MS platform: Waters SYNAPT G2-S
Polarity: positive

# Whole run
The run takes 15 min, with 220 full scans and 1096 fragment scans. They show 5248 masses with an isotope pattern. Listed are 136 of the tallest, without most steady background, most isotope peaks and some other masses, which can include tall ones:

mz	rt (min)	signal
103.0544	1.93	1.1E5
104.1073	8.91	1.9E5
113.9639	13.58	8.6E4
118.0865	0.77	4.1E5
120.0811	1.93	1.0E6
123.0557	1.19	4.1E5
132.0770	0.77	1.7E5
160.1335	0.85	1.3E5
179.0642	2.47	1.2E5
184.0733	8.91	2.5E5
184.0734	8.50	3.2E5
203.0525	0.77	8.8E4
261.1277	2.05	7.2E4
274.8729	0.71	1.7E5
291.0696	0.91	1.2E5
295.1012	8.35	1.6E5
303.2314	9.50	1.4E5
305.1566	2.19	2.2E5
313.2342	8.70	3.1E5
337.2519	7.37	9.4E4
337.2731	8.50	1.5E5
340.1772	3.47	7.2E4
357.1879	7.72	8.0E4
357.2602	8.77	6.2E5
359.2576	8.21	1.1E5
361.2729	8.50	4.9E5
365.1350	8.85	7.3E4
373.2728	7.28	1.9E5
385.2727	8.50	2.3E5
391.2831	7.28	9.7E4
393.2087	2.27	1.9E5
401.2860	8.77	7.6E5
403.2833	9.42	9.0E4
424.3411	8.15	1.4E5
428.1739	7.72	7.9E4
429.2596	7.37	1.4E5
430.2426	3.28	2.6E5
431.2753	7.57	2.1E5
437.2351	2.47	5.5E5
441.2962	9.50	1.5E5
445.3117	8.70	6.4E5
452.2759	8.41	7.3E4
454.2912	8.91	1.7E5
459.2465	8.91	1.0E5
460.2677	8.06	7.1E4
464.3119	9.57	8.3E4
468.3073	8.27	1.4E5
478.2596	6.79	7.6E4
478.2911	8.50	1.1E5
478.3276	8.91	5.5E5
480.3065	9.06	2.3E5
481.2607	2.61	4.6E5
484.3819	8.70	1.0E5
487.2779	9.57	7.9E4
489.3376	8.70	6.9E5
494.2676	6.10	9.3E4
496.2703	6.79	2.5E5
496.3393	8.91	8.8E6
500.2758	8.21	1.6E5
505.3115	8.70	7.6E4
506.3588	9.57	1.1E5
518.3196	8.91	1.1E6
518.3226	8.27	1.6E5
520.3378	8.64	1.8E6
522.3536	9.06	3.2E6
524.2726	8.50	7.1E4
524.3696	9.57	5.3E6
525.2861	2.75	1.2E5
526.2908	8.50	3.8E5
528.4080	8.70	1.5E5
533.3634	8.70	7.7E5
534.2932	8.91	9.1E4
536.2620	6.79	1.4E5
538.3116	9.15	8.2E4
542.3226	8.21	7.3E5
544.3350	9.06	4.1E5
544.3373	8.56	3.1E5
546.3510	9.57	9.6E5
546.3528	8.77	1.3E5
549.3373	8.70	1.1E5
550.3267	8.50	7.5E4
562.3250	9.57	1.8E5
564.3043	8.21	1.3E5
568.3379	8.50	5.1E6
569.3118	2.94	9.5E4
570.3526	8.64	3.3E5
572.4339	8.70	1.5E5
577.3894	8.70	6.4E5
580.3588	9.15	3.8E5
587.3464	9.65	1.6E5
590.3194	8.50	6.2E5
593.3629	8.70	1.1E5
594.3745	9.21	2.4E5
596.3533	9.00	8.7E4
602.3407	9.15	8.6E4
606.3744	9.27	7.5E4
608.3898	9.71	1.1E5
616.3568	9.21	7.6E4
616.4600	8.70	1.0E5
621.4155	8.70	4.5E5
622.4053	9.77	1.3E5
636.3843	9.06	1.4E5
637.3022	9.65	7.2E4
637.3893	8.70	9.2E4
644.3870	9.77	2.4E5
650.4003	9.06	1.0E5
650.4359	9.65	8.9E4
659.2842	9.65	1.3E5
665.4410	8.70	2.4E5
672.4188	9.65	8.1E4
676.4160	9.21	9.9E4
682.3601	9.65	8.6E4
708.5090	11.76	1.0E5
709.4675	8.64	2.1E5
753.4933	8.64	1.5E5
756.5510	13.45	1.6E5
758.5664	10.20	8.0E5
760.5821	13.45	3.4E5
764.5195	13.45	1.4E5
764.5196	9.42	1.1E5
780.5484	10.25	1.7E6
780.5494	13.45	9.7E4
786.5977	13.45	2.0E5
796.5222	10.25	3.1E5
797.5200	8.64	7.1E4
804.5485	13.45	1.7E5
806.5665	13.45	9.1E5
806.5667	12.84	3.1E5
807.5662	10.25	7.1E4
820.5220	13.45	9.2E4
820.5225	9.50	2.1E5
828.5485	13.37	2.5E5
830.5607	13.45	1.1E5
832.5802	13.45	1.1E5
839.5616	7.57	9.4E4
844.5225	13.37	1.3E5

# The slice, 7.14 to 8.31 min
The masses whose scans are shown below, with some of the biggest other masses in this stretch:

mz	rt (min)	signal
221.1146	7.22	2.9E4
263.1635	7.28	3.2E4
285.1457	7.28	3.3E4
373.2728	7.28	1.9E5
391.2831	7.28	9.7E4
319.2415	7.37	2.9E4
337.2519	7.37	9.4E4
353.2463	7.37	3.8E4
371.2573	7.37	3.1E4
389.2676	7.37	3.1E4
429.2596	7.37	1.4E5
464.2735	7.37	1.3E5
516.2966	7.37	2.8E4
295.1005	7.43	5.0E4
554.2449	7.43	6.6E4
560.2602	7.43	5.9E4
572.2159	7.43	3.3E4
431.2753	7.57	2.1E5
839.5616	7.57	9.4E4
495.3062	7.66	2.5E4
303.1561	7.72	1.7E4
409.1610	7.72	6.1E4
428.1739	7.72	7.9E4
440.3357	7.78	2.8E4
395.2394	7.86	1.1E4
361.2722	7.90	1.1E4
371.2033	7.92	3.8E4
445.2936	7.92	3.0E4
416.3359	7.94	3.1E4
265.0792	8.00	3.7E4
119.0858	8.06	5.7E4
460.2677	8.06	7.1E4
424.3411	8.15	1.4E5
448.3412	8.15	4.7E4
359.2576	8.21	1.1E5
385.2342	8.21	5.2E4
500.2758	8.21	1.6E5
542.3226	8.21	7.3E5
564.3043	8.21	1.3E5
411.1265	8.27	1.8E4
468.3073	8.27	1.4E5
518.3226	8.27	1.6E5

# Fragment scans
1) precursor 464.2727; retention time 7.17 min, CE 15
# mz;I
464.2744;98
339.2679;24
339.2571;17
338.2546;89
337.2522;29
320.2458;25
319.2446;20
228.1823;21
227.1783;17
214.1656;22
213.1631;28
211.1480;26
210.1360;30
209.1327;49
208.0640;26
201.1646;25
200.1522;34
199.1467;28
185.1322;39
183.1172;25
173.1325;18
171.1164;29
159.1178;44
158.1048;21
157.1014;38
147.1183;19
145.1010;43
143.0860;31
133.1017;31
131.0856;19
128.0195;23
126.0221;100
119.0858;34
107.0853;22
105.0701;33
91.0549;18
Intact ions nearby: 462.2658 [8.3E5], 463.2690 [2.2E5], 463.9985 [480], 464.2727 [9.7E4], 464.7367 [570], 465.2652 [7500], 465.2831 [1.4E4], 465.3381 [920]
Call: No confident match or formula.

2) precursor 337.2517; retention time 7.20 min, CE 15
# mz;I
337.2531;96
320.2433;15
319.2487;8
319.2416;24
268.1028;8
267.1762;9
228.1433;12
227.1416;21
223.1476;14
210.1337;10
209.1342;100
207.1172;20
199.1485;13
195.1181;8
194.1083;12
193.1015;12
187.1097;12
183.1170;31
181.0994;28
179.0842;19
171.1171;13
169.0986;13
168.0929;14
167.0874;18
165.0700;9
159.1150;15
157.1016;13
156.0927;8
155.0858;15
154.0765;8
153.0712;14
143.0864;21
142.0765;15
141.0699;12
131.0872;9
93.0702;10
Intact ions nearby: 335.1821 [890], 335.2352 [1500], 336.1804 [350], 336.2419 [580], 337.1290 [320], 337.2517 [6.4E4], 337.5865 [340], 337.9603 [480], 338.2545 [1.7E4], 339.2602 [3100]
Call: Tentative composition C24H33O+. This scan alone may not settle the call. (p = 0.69).
Assigned peaks:
93.0702 C7H9+
141.0699 C11H9+
143.0864 C11H11+
153.0712 C12H9+
155.0858 C12H11+
157.1016 C12H13+
165.0700 C13H9+
168.0929 C13H12+•
171.1171 C13H15+
183.1170 C14H15+
193.1015 C15H13+
194.1083 C15H14+•
195.1181 C15H15+
199.1485 C15H19+
207.1172 C16H15+
209.1342 C16H17+
223.1476 C17H19+
267.1762 C19H23O+
319.2416 C24H31+
337.2531 C24H33O+ (precursor)

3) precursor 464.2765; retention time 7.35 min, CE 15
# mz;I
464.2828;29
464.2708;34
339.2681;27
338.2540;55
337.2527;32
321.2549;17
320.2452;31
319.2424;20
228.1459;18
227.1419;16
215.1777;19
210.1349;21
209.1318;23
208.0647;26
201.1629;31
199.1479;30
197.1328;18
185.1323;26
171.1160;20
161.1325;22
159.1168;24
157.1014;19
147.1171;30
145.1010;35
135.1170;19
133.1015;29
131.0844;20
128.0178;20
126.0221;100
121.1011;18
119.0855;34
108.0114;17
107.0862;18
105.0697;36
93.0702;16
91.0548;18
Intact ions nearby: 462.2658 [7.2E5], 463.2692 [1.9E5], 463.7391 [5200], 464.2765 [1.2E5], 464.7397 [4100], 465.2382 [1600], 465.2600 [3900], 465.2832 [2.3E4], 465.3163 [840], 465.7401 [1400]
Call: Not annotated.

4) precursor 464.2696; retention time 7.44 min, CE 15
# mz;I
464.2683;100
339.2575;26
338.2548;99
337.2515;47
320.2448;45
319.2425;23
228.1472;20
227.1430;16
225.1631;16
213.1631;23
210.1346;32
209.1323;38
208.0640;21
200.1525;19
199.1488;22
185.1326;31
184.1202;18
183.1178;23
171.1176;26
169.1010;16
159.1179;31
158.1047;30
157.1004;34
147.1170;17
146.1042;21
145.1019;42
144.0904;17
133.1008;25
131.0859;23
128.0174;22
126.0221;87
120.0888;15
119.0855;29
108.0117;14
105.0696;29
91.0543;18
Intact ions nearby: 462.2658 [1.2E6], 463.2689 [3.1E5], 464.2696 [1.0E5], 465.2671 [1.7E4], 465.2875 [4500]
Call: No annotation.

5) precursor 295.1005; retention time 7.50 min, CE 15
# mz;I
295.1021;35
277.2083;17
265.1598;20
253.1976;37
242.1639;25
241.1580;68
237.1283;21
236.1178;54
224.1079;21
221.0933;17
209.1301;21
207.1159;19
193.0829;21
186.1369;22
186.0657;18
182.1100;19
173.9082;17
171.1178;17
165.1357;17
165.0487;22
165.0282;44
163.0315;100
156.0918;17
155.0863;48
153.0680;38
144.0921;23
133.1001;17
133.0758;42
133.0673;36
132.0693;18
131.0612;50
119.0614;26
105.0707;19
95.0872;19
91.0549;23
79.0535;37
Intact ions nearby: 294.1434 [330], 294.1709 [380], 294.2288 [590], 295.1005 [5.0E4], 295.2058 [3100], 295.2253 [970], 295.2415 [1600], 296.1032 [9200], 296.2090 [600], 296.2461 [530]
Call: Tentative composition C16H15N4S+.

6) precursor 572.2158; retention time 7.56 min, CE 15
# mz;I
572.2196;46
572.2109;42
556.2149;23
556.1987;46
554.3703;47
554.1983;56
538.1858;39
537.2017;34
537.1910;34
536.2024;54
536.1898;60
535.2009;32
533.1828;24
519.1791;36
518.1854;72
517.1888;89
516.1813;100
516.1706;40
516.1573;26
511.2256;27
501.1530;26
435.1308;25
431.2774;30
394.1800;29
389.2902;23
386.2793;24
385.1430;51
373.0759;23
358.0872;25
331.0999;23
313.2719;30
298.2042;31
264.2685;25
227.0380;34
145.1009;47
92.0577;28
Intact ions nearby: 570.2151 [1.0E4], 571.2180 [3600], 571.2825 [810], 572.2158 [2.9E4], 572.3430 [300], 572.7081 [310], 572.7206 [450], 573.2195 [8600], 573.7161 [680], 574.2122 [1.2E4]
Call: Losses from the precursor: 3 H2O to 518.1854, C4H8 to 516.1573.

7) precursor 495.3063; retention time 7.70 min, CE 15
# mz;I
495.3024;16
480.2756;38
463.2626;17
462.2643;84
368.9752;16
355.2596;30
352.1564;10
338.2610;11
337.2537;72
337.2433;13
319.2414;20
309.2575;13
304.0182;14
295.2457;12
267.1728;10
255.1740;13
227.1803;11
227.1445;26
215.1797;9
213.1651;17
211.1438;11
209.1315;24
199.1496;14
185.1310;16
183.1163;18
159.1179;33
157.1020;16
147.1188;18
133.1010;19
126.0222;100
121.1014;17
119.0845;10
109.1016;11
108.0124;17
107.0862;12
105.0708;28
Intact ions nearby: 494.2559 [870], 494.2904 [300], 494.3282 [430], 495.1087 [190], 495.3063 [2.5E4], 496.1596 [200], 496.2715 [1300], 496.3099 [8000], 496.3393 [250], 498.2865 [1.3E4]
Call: Tentative composition C29H44NaO5+. This ion alone may not settle the call. (p = 0.59).
Assigned peaks:
105.0708 C8H9+
107.0862 C8H11+
109.1016 C8H13+
121.1014 C9H13+
133.1010 C10H13+
157.1020 C12H13+
159.1179 C12H15+
183.1163 C14H15+
199.1496 C15H19+
213.1651 C16H21+
215.1797 C16H23+
227.1445 C16H19O+
227.1803 C17H23+
267.1728 C17H24NaO+
337.2537 C24H33O+
355.2596 C22H36NaO2+

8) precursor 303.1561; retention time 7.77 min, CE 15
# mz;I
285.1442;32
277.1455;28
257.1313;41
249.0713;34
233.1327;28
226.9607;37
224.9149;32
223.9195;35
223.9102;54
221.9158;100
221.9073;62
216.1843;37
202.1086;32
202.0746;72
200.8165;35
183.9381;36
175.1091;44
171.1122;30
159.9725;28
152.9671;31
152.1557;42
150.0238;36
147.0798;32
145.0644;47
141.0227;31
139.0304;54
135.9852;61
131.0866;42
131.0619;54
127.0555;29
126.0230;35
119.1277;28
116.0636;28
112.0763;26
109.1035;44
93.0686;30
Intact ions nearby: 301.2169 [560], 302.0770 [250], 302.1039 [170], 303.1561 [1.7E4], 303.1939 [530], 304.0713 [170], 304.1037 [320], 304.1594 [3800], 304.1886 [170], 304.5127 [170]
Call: Not annotated.

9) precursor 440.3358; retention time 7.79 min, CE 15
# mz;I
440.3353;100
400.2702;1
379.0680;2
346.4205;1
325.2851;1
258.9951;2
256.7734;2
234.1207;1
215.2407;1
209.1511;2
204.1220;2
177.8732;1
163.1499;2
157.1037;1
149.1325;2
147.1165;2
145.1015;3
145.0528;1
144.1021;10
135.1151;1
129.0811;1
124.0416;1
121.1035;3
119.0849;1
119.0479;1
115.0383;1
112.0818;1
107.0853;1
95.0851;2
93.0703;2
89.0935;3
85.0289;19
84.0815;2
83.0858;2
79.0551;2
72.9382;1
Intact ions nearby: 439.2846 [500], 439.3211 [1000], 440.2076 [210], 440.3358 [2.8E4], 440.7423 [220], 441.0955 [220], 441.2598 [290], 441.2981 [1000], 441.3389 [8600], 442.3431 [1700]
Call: acylcarnitine; CAR 18:2;O; C25H45NO5; [M+H]+.
Assigned peaks:
79.0551 C6H7+
83.0858 C6H11+
84.0815 C5H10N+
85.0289 C4H5O2+
93.0703 C7H9+
95.0851 C7H11+
107.0853 C8H11+
115.0383 C5H7O3+
119.0849 C9H11+
144.1021 C7H14NO2+
145.1015 C11H13+
147.1165 C11H15+
149.1325 C11H17+
440.3353 C25H46NO5+ (precursor)

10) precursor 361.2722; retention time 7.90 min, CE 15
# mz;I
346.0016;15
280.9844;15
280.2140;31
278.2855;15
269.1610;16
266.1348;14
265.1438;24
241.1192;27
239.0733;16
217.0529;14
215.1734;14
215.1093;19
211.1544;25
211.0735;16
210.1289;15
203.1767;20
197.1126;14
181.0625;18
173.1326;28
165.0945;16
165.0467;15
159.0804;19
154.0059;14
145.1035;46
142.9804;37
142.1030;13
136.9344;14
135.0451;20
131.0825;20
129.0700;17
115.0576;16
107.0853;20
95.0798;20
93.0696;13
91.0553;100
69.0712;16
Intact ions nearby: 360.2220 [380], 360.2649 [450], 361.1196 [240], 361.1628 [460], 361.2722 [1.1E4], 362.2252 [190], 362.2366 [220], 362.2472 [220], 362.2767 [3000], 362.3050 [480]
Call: Tentative composition C23H37O3+. Much of the strong signal is not assigned to this ion.

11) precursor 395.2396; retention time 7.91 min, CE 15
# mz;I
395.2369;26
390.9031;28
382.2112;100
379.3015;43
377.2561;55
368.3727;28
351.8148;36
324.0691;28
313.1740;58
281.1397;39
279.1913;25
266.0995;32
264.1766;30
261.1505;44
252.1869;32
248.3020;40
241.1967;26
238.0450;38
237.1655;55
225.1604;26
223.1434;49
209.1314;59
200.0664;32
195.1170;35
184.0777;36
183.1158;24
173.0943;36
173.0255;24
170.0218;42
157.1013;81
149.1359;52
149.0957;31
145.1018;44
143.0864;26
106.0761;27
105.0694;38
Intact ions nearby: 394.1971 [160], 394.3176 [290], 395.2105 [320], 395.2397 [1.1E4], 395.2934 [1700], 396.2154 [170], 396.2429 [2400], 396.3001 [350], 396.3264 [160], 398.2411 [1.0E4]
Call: Not annotated.

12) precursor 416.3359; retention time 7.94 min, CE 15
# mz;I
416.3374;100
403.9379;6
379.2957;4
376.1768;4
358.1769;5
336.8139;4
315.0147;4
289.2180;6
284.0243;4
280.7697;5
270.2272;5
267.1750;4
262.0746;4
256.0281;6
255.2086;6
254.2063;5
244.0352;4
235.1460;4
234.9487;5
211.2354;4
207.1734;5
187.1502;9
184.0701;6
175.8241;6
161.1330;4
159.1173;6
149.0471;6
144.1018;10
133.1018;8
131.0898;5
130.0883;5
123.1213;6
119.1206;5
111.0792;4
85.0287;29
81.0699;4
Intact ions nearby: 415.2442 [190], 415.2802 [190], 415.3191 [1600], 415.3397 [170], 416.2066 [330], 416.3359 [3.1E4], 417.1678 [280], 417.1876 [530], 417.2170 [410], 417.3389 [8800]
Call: acylcarnitine; CAR 16:0;O; C23H45NO5; [M+H]+.
Assigned peaks:
81.0699 C6H9+
85.0287 C4H5O2+
133.1018 C10H13+
144.1018 C7H14NO2+
159.1173 C12H15+
161.1330 C12H17+
207.1734 C14H23O+
416.3374 C23H46NO5+ (precursor)

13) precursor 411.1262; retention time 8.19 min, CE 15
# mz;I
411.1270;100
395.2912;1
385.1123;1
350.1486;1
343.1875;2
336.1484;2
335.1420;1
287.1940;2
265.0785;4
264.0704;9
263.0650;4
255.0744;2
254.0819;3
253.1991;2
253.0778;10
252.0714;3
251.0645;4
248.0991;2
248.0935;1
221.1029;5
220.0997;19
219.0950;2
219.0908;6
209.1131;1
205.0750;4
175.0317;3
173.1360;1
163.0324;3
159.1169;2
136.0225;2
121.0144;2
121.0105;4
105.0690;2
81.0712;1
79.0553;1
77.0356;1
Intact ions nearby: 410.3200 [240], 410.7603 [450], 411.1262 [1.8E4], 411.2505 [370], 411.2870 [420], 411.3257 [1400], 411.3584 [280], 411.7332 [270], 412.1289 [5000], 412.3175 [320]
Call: No annotation.

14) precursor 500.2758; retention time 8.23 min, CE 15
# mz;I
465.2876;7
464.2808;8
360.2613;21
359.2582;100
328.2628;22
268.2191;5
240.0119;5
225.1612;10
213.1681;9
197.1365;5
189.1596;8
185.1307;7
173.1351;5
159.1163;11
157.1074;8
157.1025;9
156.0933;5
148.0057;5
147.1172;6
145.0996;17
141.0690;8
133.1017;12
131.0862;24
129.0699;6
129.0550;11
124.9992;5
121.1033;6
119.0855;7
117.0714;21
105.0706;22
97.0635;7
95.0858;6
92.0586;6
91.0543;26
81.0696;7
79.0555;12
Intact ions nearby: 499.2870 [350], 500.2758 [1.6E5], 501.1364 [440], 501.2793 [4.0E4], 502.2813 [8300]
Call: Level 3: LPE 20:5 | C25H42NO7P | [M+H]+. Double-bond position and branching are not determined.
Assigned peaks:
81.0696 C6H9+
91.0543 C7H7+
95.0858 C7H11+
105.0706 C8H9+
119.0855 C9H11+
129.0550 C6H9O3+
129.0699 C10H9+
131.0862 C10H11+
133.1017 C10H13+
147.1172 C11H15+
157.1025 C12H13+
159.1163 C12H15+
225.1612 C10H26O3P+
328.2628 C22H34NO+
359.2582 C23H35O3+

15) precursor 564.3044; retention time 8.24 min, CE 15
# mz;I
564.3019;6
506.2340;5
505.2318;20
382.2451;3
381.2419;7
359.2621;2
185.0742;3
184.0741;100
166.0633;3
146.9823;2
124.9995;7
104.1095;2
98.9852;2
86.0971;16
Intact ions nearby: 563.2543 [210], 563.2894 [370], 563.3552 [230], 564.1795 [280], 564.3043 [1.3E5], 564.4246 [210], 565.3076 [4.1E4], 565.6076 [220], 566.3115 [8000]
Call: The ion is C28H48NNaO7P+. (p = 0.96).
Assigned peaks:
86.0971 C5H12N+
505.2318 C25H39NaO7P+
564.3019 C28H48NNaO7P+ (precursor)

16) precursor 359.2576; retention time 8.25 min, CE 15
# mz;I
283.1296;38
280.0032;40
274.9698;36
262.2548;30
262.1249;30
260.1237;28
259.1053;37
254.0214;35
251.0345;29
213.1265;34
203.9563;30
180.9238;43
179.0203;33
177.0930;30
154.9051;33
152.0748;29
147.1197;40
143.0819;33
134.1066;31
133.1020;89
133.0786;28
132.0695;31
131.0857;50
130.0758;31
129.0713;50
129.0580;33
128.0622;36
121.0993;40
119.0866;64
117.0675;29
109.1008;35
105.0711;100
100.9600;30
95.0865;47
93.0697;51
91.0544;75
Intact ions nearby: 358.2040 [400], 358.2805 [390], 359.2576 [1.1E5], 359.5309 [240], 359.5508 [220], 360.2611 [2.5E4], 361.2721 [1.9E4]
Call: Elutes with scan 14, which has this ion among its fragments, so it may be a piece formed before the scan. Going by this scan only: Tentative composition C23H35O3+. Much of the strong signal is not assigned to this ion.

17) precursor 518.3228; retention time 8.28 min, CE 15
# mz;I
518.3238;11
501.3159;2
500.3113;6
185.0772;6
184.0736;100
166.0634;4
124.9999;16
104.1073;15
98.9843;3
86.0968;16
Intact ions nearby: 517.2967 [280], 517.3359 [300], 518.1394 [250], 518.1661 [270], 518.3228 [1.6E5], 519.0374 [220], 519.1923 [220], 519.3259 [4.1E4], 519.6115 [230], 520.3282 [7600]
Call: Level 3: LPC 18:3 | C26H48NO7P | [M+H]+. The chain is known only by its carbons and double bonds.
Assigned peaks:
86.0968 C5H12N+
104.1073 C5H14NO+
124.9999 C2H6O4P+
166.0634 C5H13NO3P+
184.0736 C5H15NO4P+
500.3113 C26H47NO6P+
518.3238 C26H49NO7P+ (precursor)

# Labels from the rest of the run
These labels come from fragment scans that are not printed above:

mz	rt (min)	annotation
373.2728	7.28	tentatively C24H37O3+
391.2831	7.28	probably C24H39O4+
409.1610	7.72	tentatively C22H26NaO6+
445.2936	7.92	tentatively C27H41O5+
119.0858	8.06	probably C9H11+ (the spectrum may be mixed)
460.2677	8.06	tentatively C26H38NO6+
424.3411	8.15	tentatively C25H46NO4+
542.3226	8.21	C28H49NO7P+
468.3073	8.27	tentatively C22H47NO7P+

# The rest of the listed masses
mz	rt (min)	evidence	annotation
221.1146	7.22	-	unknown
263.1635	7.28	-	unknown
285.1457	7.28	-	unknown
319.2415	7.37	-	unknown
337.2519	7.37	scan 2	tentatively C24H33O+
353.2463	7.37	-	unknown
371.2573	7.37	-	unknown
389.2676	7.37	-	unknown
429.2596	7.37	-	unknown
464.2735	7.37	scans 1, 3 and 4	unknown
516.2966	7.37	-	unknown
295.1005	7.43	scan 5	tentatively C16H15N4S+
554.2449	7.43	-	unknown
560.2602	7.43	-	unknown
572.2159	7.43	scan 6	unknown
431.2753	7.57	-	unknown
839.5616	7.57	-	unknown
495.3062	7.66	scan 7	tentatively C29H44NaO5+
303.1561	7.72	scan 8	unknown
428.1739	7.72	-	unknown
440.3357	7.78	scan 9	CAR 18:2;O, C25H45NO5 [M+H]+
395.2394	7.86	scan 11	unknown
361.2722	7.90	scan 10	tentatively C23H37O3+ (the spectrum may be mixed)
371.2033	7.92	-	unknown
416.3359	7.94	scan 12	CAR 16:0;O, C23H45NO5 [M+H]+
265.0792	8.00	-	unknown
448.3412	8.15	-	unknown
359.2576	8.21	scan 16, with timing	C23H35O3+, probably an in-source fragment of the molecule that gives 500.2758 (LPE 20:5)
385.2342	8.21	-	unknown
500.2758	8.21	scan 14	LPE 20:5, C25H42NO7P [M+H]+
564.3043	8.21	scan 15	C28H48NNaO7P+
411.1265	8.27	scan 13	unknown
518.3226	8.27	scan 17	LPC 18:3, C26H48NO7P [M+H]+

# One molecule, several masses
- At 8.21 min, 2 masses probably come from one molecule, LPE 20:5 (C25H42NO7P): 500.2758 [M+H]+ and 359.2576 fragment.